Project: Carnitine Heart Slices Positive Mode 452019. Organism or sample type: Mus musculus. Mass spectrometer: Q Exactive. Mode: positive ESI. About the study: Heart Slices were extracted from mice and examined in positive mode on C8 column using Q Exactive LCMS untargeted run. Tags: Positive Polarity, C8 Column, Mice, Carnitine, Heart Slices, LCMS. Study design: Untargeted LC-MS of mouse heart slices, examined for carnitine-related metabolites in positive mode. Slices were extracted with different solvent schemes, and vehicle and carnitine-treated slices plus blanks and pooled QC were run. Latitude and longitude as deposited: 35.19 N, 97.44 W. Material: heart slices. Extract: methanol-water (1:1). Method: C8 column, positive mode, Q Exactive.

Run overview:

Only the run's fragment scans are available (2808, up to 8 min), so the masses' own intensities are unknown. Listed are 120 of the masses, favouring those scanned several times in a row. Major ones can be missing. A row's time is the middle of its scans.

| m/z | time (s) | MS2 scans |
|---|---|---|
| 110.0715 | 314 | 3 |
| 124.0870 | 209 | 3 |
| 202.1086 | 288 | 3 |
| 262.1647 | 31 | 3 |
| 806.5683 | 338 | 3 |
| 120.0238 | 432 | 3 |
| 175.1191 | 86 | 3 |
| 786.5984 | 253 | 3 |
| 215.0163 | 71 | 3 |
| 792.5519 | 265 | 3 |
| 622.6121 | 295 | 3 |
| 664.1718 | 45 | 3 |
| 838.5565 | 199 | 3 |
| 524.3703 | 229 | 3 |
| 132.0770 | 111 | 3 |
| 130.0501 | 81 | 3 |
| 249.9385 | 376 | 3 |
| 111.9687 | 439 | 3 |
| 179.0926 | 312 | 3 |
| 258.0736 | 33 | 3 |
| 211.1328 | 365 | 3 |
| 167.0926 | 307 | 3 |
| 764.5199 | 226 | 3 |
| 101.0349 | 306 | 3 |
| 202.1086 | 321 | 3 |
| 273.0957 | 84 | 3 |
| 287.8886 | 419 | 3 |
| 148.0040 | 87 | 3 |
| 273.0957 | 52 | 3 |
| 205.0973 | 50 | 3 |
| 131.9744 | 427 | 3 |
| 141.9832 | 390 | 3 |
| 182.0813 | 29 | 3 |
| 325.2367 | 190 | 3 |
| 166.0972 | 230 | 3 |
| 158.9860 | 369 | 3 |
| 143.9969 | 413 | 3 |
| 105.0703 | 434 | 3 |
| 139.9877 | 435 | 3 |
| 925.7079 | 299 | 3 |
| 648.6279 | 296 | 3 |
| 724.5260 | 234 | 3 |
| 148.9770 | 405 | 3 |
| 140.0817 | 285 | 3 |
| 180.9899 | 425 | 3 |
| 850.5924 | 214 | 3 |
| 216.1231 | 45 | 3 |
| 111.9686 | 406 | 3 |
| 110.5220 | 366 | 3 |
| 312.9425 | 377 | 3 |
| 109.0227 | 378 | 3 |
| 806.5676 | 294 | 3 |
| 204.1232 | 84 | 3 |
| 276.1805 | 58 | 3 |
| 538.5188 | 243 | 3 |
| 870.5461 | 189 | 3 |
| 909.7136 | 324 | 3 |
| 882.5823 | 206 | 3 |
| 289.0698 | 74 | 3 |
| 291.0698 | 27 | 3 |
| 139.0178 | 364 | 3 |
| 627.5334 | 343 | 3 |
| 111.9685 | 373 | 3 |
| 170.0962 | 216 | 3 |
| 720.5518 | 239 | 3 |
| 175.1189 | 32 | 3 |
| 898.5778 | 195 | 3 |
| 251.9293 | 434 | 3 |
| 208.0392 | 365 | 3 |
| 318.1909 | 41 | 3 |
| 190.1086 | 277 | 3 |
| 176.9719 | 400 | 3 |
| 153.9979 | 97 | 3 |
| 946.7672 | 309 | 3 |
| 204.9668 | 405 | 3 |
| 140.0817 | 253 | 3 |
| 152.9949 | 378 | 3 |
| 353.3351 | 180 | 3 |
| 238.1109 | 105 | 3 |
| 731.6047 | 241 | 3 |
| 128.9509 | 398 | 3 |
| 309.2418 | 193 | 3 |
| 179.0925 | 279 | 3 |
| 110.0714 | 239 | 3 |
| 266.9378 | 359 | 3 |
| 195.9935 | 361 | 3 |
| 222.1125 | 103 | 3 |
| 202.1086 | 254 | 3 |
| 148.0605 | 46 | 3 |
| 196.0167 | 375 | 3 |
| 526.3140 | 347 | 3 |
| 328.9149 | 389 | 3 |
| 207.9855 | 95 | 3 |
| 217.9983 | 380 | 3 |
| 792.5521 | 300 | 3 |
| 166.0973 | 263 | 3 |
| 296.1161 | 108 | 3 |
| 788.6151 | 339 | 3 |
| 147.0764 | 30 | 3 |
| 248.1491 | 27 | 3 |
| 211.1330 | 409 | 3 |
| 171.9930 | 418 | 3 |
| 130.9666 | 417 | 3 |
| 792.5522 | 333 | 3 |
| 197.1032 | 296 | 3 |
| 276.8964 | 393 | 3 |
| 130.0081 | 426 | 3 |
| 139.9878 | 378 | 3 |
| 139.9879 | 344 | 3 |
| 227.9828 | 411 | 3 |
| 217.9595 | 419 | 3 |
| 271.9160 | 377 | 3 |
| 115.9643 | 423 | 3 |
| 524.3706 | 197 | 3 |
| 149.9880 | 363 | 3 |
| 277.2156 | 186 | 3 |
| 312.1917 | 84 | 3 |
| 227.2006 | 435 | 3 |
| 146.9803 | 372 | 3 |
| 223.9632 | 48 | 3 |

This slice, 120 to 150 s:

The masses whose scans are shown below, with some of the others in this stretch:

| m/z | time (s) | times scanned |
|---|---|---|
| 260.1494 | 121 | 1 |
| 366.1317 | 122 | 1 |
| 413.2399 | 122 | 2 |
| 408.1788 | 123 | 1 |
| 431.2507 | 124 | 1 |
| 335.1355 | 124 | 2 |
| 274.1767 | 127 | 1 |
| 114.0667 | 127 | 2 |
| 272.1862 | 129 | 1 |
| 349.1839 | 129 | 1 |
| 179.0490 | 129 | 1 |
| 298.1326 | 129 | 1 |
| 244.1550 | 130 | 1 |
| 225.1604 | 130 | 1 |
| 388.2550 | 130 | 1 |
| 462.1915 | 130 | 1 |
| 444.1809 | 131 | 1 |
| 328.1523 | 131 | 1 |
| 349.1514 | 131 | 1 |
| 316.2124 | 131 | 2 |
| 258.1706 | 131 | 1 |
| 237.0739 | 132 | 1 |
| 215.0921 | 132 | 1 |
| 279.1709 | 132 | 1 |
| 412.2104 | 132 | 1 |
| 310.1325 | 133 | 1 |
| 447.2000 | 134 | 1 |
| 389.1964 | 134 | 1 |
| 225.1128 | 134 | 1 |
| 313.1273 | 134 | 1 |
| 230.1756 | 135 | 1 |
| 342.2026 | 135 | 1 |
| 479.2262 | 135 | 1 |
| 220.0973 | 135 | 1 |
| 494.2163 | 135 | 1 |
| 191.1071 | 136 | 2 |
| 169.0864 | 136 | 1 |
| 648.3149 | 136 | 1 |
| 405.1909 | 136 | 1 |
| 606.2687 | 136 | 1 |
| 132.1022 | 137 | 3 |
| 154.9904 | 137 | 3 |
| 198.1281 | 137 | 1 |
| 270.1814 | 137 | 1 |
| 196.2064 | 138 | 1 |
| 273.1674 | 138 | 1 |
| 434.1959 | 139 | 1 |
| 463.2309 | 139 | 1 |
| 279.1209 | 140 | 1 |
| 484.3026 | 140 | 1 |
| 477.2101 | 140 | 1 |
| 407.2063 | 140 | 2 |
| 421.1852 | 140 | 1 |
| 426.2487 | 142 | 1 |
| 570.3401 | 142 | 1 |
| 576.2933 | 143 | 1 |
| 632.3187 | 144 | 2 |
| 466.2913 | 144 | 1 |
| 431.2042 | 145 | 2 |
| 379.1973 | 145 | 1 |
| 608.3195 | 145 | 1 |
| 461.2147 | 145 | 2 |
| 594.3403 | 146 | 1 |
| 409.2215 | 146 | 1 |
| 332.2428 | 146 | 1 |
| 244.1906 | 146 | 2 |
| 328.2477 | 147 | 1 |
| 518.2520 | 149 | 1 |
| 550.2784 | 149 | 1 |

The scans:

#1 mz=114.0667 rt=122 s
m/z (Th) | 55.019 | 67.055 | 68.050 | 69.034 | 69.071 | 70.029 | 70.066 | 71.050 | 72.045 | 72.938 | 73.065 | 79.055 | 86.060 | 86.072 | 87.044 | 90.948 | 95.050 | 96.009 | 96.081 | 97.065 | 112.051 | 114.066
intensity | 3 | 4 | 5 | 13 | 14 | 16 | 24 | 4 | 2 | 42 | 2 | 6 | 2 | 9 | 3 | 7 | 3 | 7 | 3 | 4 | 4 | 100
Ion formula probably C4H8N3O+. A better scan would help confirm this.

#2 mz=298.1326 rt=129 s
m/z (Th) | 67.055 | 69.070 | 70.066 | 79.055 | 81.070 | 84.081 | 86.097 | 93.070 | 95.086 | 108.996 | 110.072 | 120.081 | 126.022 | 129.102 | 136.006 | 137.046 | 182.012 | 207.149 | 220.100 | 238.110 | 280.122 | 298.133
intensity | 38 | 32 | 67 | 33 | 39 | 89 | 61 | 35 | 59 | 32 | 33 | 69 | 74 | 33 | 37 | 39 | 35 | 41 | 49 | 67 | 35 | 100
By mass alone: 120.081 C8H10N+, 95.086 C7H11+, 93.070 C7H9+, 86.097 C5H12N+, 84.081 C5H10N+, 81.070 C6H9+, 79.055 C6H7+, 70.066 C4H8N+, 69.070 C5H9+, 67.055 C5H7+. Commonly read as 120.081 (phenylalanine immonium), 84.081 (lysine or pipecolate immonium), 70.066 (proline immonium), though other structures fit.

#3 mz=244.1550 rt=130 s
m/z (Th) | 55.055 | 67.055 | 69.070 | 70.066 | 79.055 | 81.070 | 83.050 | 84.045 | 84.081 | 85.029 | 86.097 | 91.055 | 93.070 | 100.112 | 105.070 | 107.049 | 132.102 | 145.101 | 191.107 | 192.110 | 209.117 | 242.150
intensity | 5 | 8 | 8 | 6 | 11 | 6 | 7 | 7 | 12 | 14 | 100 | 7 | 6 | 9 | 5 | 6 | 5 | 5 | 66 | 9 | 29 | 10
Tentative formulas, best first: C12H22NO4+ 0.59. Assuming C12H22NO4+: fragment formulas: 209.117 C12H17O3+, 191.107 C12H15O2+, 145.101 C11H13+, 107.049 C7H7O+, 105.070 C8H9+, 93.070 C7H9+, 91.055 C7H7+, 85.029 C4H5O2+, 83.050 C5H7O+, 81.070 C6H9+, 79.055 C6H7+, 69.070 C5H9+, 67.055 C5H7+, 55.055 C4H7+.

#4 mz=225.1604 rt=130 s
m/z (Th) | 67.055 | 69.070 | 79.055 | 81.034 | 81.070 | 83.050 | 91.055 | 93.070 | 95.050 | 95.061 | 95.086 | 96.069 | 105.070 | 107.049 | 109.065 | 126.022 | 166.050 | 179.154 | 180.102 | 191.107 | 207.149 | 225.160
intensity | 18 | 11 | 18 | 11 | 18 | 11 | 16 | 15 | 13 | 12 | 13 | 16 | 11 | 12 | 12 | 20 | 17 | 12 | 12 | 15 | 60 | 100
Ion formula probably C12H21N2O2+. This spectrum alone may not be enough to confirm it.
Candidates for C12H20N2O2 [M+H]+, with the chance of each: 8-(1-methylimidazol-2-yl)octanoic acid, Cn1ccnc1CCCCCCCC(=O)O (21%) | 9-(1H-imidazol-2-yl)nonanoic acid, O=C(O)CCCCCCCCc1ncc[nH]1 (3%) | other (76%)
Peaks: 67.055 = C5H7+ | 69.070 = C5H9+ | 79.055 = C6H7+ | 81.034 = C5H5O+ | 81.070 = C6H9+ | 83.050 = C5H7O+ | 91.055 = C7H7+ | 93.070 = C7H9+ | 95.050 = C6H7O+ | 95.061 = C5H7N2+ | 95.086 = C7H11+ | 105.070 = C8H9+ | 107.049 = C7H7O+ | 109.065 = C7H9O+ | 179.154 = C11H19N2+ (CH2O2 lost) | 180.102 = C10H14NO2+ (C2H7N lost) | 207.149 = C12H19N2O+ (H2O lost) | 225.160 = C12H21N2O2+ (precursor)

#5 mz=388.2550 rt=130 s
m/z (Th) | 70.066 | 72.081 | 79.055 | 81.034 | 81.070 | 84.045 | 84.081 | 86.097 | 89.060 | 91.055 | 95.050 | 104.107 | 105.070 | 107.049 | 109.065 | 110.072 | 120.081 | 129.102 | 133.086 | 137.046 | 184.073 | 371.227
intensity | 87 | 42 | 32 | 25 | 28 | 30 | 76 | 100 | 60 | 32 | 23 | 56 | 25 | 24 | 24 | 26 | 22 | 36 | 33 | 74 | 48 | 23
By mass alone: 120.081 C8H10N+, 105.070 C8H9+, 104.107 C5H14NO+, 95.050 C6H7O+, 91.055 C7H7+, 89.060 C4H9O2+, 86.097 C5H12N+, 84.081 C5H10N+, 84.045 C4H6NO+, 81.070 C6H9+, 81.034 C5H5O+, 79.055 C6H7+, 72.081 C4H10N+, 70.066 C4H8N+. Commonly read as 120.081 (phenylalanine immonium), 104.107 (choline), 91.055 (benzyl or tropylium), though other structures fit.

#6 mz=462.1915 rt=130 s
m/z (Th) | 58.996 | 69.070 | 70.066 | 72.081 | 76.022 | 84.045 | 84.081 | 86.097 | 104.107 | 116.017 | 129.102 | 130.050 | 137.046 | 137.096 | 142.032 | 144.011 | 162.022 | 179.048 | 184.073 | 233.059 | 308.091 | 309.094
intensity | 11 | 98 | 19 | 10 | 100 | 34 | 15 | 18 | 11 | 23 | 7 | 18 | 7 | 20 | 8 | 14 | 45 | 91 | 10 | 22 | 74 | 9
By mass alone: 130.050 C5H8NO3+, 104.107 C5H14NO+, 86.097 C5H12N+, 84.081 C5H10N+, 84.045 C4H6NO+, 72.081 C4H10N+, 70.066 C4H8N+, 69.070 C5H9+. Commonly read as 84.081 (lysine or pipecolate immonium), 84.045 (glutamate or glutamine fragment), 70.066 (proline immonium), though other structures fit. Tentative formulas, best first: C19H32N3O8S+ 0.16. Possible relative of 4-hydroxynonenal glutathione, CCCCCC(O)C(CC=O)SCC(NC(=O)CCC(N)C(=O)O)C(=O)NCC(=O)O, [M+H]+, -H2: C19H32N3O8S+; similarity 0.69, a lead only.

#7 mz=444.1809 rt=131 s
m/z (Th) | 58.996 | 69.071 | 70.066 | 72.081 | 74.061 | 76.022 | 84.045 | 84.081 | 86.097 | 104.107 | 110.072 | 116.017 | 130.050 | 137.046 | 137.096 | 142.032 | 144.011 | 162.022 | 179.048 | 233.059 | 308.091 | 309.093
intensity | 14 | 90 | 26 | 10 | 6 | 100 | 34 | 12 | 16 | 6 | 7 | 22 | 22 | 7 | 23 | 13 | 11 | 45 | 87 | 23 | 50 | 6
Ion C19H30N3O7S+, likely [M+H]+ of C19H29N3O7S; structure open.
Candidates for C19H29N3O7S [M+H]+, with the chance of each: CCCCC=CC=CC(=O)NC(CCC(=O)NC(CS)C(=O)NCC(=O)O)C(=O)O (in silico) (20%) | other (80%)
Peaks: 58.996 = C2H3S+ | 69.071 = C5H9+ | 70.066 = C4H8N+ | 72.081 = C4H10N+ | 74.061 = C3H8NO+ | 76.022 = C2H6NS+ | 84.045 = C4H6NO+ | 84.081 = C5H10N+ | 86.097 = C5H12N+ | 104.107 = C5H14NO+ | 110.072 = C5H8N3+ | 116.017 = C4H6NOS+ | 130.050 = C5H8NO3+ | 137.096 = C9H13O+ | 142.032 = C6H8NOS+ | 144.011 = C5H6NO2S+ | 162.022 = C5H8NO3S+ | 179.048 = C5H11N2O3S+ | 233.059 = C8H13N2O4S+ | 308.091 = C10H18N3O6S+

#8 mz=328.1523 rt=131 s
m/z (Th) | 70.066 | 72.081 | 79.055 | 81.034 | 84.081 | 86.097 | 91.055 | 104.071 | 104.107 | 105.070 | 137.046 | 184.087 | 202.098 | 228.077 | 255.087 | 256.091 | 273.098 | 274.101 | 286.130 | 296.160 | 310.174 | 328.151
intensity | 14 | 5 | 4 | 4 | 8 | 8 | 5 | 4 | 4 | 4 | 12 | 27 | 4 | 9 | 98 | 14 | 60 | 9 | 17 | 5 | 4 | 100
By mass alone: 86.097 C5H12N+, 84.081 C5H10N+, 72.081 C4H10N+, 70.066 C4H8N+.

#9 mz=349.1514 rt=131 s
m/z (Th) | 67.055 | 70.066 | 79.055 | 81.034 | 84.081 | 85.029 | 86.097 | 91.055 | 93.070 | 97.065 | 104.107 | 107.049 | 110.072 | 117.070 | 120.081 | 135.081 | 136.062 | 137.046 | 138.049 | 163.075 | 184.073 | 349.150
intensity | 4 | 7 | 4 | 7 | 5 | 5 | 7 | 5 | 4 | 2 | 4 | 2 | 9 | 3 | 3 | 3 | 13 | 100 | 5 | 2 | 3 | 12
By mass alone: 91.055 C7H7+, 86.097 C5H12N+, 85.029 C4H5O2+, 81.034 C5H5O+, 70.066 C4H8N+.

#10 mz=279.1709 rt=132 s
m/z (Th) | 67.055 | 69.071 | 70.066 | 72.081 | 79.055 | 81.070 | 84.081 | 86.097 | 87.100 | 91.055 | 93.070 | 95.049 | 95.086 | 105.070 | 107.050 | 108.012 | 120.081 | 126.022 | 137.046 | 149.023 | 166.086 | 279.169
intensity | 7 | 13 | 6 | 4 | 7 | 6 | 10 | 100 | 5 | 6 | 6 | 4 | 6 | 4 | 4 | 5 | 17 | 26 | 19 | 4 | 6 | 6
Ion C15H23N2O3+, likely [M+H]+ of C15H22N2O3; structure open. Class: Carboxylic acids and derivatives.
Candidates for C15H22N2O3 [M+H]+, with the chance of each: H-Leu-Phe-OH, CC(C)CC(N)C(=O)NC(Cc1ccccc1)C(=O)O (15%) | H-Ile-Phe, CCC(C)C(N)C(=O)NC(Cc1ccccc1)C(=O)O (4%) | other (81%)
Peaks: 67.055 = C5H7+ | 69.071 = C5H9+ | 70.066 = C4H8N+ | 72.081 = C4H10N+ | 79.055 = C6H7+ | 81.070 = C6H9+ | 84.081 = C5H10N+ | 86.097 = C5H12N+ | 91.055 = C7H7+ | 93.070 = C7H9+ | 95.049 = C6H7O+ | 95.086 = C7H11+ | 105.070 = C8H9+ | 107.050 = C7H7O+ | 120.081 = C8H10N+ | 149.023 = C8H5O3+ | 166.086 = C9H12NO2+ | 279.169 = C15H23N2O3+ (precursor)

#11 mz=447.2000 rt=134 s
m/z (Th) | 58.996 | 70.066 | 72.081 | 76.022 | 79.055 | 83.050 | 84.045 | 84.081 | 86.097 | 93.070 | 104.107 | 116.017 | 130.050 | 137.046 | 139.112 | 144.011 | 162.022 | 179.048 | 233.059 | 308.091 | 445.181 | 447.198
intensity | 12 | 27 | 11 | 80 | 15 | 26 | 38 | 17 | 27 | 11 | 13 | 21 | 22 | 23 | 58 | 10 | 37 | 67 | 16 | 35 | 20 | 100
By mass alone: 130.050 C5H8NO3+, 104.107 C5H14NO+, 93.070 C7H9+, 86.097 C5H12N+, 84.081 C5H10N+, 84.045 C4H6NO+, 83.050 C5H7O+, 79.055 C6H7+, 72.081 C4H10N+, 70.066 C4H8N+. Commonly read as 104.107 (choline), 84.081 (lysine or pipecolate immonium), 84.045 (glutamate or glutamine fragment), though other structures fit.

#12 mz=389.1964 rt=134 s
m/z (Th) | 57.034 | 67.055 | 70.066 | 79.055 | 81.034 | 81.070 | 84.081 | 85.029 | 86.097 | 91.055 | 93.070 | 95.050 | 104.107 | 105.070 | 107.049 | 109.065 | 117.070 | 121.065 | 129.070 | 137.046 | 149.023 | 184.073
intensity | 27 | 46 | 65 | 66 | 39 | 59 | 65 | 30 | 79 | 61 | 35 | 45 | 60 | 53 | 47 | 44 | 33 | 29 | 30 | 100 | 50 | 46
By mass alone: 129.070 C10H9+, 117.070 C9H9+, 105.070 C8H9+, 104.107 C5H14NO+, 95.050 C6H7O+, 93.070 C7H9+, 91.055 C7H7+, 86.097 C5H12N+, 85.029 C4H5O2+, 84.081 C5H10N+, 81.070 C6H9+, 81.034 C5H5O+, 79.055 C6H7+, 70.066 C4H8N+, 67.055 C5H7+, 57.034 C3H5O+. Commonly read as 104.107 (choline), 91.055 (benzyl or tropylium), 84.081 (lysine or pipecolate immonium), though other structures fit.

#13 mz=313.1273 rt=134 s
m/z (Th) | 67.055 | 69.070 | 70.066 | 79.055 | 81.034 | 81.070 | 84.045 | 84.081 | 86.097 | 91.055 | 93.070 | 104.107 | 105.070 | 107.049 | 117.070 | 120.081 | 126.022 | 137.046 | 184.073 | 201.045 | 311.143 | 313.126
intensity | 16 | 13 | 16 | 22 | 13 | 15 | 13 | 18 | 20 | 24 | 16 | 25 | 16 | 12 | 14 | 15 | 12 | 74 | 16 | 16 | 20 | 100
By mass alone: 120.081 C8H10N+, 117.070 C9H9+, 105.070 C8H9+, 104.107 C5H14NO+, 93.070 C7H9+, 91.055 C7H7+, 86.097 C5H12N+, 84.081 C5H10N+, 84.045 C4H6NO+, 81.070 C6H9+, 81.034 C5H5O+, 79.055 C6H7+, 70.066 C4H8N+, 69.070 C5H9+, 67.055 C5H7+. Commonly read as 120.081 (phenylalanine immonium), 104.107 (choline), 91.055 (benzyl or tropylium), though other structures fit.

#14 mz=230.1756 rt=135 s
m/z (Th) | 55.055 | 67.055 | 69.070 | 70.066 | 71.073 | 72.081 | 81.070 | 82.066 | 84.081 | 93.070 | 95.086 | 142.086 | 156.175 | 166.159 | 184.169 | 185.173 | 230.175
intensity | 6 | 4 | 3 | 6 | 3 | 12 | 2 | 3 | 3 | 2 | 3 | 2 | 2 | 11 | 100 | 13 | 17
Ion C12H24NO3+, likely [M+H]+ of C12H23NO3; structure open. Class: Carboxylic acids and derivatives.
Peaks: 55.055 = C4H7+ | 70.066 = C4H8N+ | 72.081 = C4H10N+ | 166.159 = C11H20N+ (CH2O2 + H2O lost) | 184.169 = C11H22NO+ (CH2O2 lost) | 230.175 = C12H24NO3+ (precursor)

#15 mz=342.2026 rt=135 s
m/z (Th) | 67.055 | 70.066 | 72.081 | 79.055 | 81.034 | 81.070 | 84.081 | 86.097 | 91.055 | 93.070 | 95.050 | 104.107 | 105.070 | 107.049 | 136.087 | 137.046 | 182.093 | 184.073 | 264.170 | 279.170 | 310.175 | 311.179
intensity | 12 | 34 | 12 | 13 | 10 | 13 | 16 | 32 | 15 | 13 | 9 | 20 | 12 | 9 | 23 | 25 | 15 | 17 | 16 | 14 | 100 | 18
By mass alone: 136.087 C7H10N3+, 105.070 C8H9+, 104.107 C5H14NO+, 95.050 C6H7O+, 93.070 C7H9+, 91.055 C7H7+, 86.097 C5H12N+, 84.081 C5H10N+, 81.070 C6H9+, 81.034 C5H5O+, 79.055 C6H7+, 72.081 C4H10N+, 70.066 C4H8N+, 67.055 C5H7+. Commonly read as 104.107 (choline), 84.081 (lysine or pipecolate immonium), 70.066 (proline immonium), though other structures fit. Tentative formulas, best first: C16H28N3O5+ 0.11.

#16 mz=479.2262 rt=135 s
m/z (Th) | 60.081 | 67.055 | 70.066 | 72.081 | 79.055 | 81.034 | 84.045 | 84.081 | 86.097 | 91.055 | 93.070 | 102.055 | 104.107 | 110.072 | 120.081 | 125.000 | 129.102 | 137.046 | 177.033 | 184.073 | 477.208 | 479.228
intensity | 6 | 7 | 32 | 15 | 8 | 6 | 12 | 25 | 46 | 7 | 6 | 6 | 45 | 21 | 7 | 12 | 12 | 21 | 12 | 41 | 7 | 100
By mass alone: 120.081 C8H10N+, 104.107 C5H14NO+, 102.055 C4H8NO2+, 93.070 C7H9+, 91.055 C7H7+, 86.097 C5H12N+, 84.081 C5H10N+, 84.045 C4H6NO+, 81.034 C5H5O+, 79.055 C6H7+, 72.081 C4H10N+, 70.066 C4H8N+, 67.055 C5H7+, 60.081 C3H10N+. Commonly read as 104.107 (choline), 84.081 (lysine or pipecolate immonium), 84.045 (glutamate or glutamine fragment), though other structures fit.

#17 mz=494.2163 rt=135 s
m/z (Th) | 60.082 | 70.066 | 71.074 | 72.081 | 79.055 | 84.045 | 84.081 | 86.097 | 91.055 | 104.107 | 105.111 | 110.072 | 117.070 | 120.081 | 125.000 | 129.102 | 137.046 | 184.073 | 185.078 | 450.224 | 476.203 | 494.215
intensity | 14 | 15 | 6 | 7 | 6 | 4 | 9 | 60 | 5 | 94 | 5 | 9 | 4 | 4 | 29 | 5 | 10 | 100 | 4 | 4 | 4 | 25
By mass alone: 104.107 C5H14NO+, 86.097 C5H12N+, 84.081 C5H10N+, 79.055 C6H7+, 72.081 C4H10N+, 70.066 C4H8N+, 60.082 C3H10N+. Commonly read as 104.107 (choline), though other structures fit.

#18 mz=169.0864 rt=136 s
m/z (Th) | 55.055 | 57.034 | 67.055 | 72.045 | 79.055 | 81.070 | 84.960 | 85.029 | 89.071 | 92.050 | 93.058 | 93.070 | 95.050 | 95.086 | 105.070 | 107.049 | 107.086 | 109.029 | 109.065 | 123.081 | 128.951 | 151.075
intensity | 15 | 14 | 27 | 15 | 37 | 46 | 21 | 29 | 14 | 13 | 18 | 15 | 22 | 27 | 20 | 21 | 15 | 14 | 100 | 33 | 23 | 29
Ion C9H13O3+, likely [M+H]+ of C9H12O3; structure open.
Peaks: 55.055 = C4H7+ | 57.034 = C3H5O+ | 67.055 = C5H7+ | 79.055 = C6H7+ (C3H6O3 lost) | 81.070 = C6H9+ (C3H4O3 lost) | 85.029 = C4H5O2+ (C5H8O lost) | 93.070 = C7H9+ (C2H4O3 lost) | 95.050 = C6H7O+ (C3H6O2 lost) | 95.086 = C7H11+ (C2H2O3 lost) | 105.070 = C8H9+ (CH2O2 + H2O lost) | 107.049 = C7H7O+ (C2H6O2 lost) | 107.086 = C8H11+ (CH2O3 lost) | 109.029 = C6H5O2+ (C3H8O lost) | 109.065 = C7H9O+ (C2H4O2 lost) | 123.081 = C8H11O+ (CH2O2 lost) | 151.075 = C9H11O2+ (H2O lost)

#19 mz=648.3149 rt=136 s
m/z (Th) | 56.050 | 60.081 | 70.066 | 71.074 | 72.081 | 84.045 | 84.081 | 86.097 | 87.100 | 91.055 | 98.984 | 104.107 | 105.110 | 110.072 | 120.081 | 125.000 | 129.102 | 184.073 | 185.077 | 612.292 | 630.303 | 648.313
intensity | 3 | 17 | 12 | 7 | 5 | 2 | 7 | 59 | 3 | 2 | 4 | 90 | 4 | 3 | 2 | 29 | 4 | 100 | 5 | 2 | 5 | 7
By mass alone: 104.107 C5H14NO+, 86.097 C5H12N+, 84.081 C5H10N+, 72.081 C4H10N+, 70.066 C4H8N+, 60.081 C3H10N+. Commonly read as 104.107 (choline), though other structures fit.

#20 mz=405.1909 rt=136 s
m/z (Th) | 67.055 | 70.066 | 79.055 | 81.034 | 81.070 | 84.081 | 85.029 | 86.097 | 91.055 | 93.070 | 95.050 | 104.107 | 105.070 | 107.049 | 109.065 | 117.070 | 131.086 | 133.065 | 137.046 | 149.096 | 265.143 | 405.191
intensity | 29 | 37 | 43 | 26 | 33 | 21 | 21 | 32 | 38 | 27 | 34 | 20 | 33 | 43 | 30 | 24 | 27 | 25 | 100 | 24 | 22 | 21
By mass alone: 131.086 C10H11+, 117.070 C9H9+, 105.070 C8H9+, 104.107 C5H14NO+, 93.070 C7H9+, 91.055 C7H7+, 86.097 C5H12N+, 85.029 C4H5O2+, 84.081 C5H10N+, 81.070 C6H9+, 81.034 C5H5O+, 79.055 C6H7+, 70.066 C4H8N+, 67.055 C5H7+. Commonly read as 104.107 (choline), 91.055 (benzyl or tropylium), 84.081 (lysine or pipecolate immonium), though other structures fit. Tentative formulas, best first: C23H25N4O3+ 0.30.

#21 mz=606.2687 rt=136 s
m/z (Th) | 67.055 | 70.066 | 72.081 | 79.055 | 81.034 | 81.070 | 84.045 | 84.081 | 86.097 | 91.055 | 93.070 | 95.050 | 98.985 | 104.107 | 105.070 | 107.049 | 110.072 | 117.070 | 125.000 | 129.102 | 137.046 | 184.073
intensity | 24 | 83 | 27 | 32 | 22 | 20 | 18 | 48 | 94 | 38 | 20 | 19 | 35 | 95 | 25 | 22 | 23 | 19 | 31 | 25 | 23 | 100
By mass alone: 117.070 C9H9+, 105.070 C8H9+, 104.107 C5H14NO+, 93.070 C7H9+, 91.055 C7H7+, 86.097 C5H12N+, 84.081 C5H10N+, 84.045 C4H6NO+, 81.070 C6H9+, 81.034 C5H5O+, 79.055 C6H7+, 72.081 C4H10N+, 70.066 C4H8N+, 67.055 C5H7+. Commonly read as 104.107 (choline), 91.055 (benzyl or tropylium), 84.081 (lysine or pipecolate immonium), though other structures fit.

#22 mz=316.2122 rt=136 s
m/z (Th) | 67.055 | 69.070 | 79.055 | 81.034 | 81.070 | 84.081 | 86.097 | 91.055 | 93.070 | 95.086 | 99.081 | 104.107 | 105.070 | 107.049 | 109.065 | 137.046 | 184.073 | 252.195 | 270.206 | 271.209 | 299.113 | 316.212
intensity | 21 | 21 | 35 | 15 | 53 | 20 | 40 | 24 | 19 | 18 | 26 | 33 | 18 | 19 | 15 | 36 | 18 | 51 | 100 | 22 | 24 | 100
Ion formula probably C16H30NO5+.
Peaks: 67.055 = C5H7+ | 69.070 = C5H9+ | 79.055 = C6H7+ | 81.034 = C5H5O+ | 81.070 = C6H9+ | 84.081 = C5H10N+ | 86.097 = C5H12N+ | 91.055 = C7H7+ | 93.070 = C7H9+ | 95.086 = C7H11+ | 99.081 = C6H11O+ | 104.107 = C5H14NO+ | 105.070 = C8H9+ | 107.049 = C7H7O+ | 109.065 = C7H9O+ | 252.195 = C15H26NO2+ (CH2O2 + H2O lost) | 270.206 = C15H28NO3+ (CH2O2 lost) | 316.212 = C16H30NO5+ (precursor)

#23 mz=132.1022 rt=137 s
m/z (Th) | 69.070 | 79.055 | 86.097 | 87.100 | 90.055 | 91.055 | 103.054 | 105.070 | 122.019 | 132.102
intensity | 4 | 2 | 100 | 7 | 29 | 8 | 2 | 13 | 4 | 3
[M+H]+ of C6H13NO2; a weak lead is Leucine, CC(C)CC(N)C(=O)O or something close to it. Class: Carboxylic acids and derivatives.
Peaks: 69.070 = C5H9+ (CH5NO2 lost) | 86.097 = C5H12N+ (CH2O2 lost) | 90.055 = C3H8NO2+ (C3H6 lost) | 132.102 = C6H14NO2+ (precursor)

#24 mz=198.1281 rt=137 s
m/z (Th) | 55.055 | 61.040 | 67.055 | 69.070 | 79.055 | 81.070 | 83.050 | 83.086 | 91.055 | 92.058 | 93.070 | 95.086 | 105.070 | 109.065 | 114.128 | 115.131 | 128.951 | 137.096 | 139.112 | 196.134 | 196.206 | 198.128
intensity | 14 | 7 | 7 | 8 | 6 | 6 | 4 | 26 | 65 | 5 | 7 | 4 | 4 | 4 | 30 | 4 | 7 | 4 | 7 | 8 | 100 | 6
Ion formula probably C14H16N+.

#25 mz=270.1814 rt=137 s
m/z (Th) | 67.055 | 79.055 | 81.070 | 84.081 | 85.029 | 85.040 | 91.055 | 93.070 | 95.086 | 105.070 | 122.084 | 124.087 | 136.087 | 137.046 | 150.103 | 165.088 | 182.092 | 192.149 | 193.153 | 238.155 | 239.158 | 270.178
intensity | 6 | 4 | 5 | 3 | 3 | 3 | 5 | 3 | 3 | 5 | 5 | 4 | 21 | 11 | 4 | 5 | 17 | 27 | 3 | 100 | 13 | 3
By mass alone: 136.087 C7H10N3+, 81.070 C6H9+, 67.055 C5H7+. Tentative formulas, best first: C13H24N3O3+ 0.15.

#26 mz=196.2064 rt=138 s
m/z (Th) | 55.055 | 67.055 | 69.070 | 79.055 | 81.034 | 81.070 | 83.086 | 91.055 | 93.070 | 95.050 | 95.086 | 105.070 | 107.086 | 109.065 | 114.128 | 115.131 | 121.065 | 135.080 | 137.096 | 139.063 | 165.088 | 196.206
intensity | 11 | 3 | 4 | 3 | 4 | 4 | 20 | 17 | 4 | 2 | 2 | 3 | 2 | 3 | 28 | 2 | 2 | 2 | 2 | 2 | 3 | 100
Ion C13H26N+, likely [M+H]+ of C13H25N; structure open.
Candidates for C13H25N [M+H]+, with the chance of each: N,N-Dicyclohexylmethylamine, CN(C1CCCCC1)C1CCCCC1 (15%) | other (85%)
Peaks: 55.055 = C4H7+ | 67.055 = C5H7+ | 69.070 = C5H9+ | 79.055 = C6H7+ | 81.070 = C6H9+ | 83.086 = C6H11+ | 93.070 = C7H9+ | 95.086 = C7H11+ | 107.086 = C8H11+ | 114.128 = C7H16N+ (C6H10 lost) | 196.206 = C13H26N+ (precursor)

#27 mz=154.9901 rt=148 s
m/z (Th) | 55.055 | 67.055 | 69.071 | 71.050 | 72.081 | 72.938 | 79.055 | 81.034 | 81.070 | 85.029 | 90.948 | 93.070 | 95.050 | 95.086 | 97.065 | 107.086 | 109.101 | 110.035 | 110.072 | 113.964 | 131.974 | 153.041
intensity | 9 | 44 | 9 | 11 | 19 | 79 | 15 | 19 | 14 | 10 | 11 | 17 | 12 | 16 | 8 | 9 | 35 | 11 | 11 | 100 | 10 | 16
Probably not a sample metabolite as such: iron adduct ion, FeC4H7N2O+.

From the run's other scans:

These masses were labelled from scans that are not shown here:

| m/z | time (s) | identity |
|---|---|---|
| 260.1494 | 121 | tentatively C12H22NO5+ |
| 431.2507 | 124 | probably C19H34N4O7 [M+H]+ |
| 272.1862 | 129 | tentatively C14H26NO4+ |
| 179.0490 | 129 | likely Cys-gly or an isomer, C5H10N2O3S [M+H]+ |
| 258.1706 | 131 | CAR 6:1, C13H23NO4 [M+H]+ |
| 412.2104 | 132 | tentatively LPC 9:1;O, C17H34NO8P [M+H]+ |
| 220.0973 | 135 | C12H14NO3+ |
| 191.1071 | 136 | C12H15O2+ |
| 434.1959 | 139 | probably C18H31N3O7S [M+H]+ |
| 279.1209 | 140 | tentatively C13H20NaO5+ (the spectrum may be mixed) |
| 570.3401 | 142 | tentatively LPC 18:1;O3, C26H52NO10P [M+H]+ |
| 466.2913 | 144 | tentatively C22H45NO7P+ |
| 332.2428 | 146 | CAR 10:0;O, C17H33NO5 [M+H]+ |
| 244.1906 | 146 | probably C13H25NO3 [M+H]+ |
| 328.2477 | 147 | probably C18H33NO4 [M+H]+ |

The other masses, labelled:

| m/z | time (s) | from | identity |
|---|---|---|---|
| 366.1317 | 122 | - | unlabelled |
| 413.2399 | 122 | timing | probably [M+H-H2O]+ of the molecule that gives 431.2507 (C19H34N4O7) |
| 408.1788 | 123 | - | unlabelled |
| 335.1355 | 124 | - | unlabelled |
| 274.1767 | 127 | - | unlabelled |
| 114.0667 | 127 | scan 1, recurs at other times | tentatively C4H8N3O+ (perhaps background, or a peak's tail) |
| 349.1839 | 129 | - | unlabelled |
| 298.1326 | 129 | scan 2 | unlabelled |
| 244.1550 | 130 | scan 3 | unlabelled |
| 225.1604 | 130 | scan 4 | tentatively C12H21N2O2+ |
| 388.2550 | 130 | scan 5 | unlabelled |
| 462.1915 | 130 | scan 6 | unlabelled |
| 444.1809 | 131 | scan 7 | probably C19H29N3O7S [M+H]+ |
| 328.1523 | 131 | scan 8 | unlabelled |
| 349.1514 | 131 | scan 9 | unlabelled |
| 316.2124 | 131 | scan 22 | tentatively C16H30NO5+ |
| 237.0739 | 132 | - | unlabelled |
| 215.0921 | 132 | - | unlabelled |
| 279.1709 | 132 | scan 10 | probably C15H22N2O3 [M+H]+ |
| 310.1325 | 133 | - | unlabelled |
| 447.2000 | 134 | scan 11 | unlabelled |
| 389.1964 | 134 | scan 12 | unlabelled |
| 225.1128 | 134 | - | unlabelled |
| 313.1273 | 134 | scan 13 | unlabelled |
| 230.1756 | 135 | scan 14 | probably C12H23NO3 [M+H]+ |
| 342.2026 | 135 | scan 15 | unlabelled |
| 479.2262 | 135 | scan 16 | unlabelled |
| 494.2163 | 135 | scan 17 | unlabelled |
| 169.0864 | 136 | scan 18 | probably C9H12O3 [M+H]+ |
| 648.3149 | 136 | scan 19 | unlabelled |
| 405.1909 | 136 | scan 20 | unlabelled |
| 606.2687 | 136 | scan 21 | unlabelled |
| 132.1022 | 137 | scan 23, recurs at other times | tentatively Leucine or an isomer, C6H13NO2 [M+H]+ (perhaps background, or a peak's tail) |
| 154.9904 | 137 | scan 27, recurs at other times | probably an iron adduct ion (perhaps background, or a peak's tail) |
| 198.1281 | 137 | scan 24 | tentatively C14H16N+ |
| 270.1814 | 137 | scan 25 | unlabelled |
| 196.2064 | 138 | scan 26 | probably C13H25N [M+H]+ |
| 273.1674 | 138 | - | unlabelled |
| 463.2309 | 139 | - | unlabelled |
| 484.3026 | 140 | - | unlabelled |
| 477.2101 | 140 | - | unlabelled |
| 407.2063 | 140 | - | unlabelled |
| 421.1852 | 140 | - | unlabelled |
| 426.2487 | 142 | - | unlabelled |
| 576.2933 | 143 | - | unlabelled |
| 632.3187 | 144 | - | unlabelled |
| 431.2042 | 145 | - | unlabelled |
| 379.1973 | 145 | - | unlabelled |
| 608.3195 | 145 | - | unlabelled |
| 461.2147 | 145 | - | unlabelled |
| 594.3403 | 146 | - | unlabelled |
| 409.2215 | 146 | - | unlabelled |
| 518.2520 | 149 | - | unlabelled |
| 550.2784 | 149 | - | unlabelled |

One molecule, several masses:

- At 124 s, 2 masses probably come from one molecule, C19H34N4O7: 431.2507 [M+H]+ and 413.2399 [M+H-H2O]+.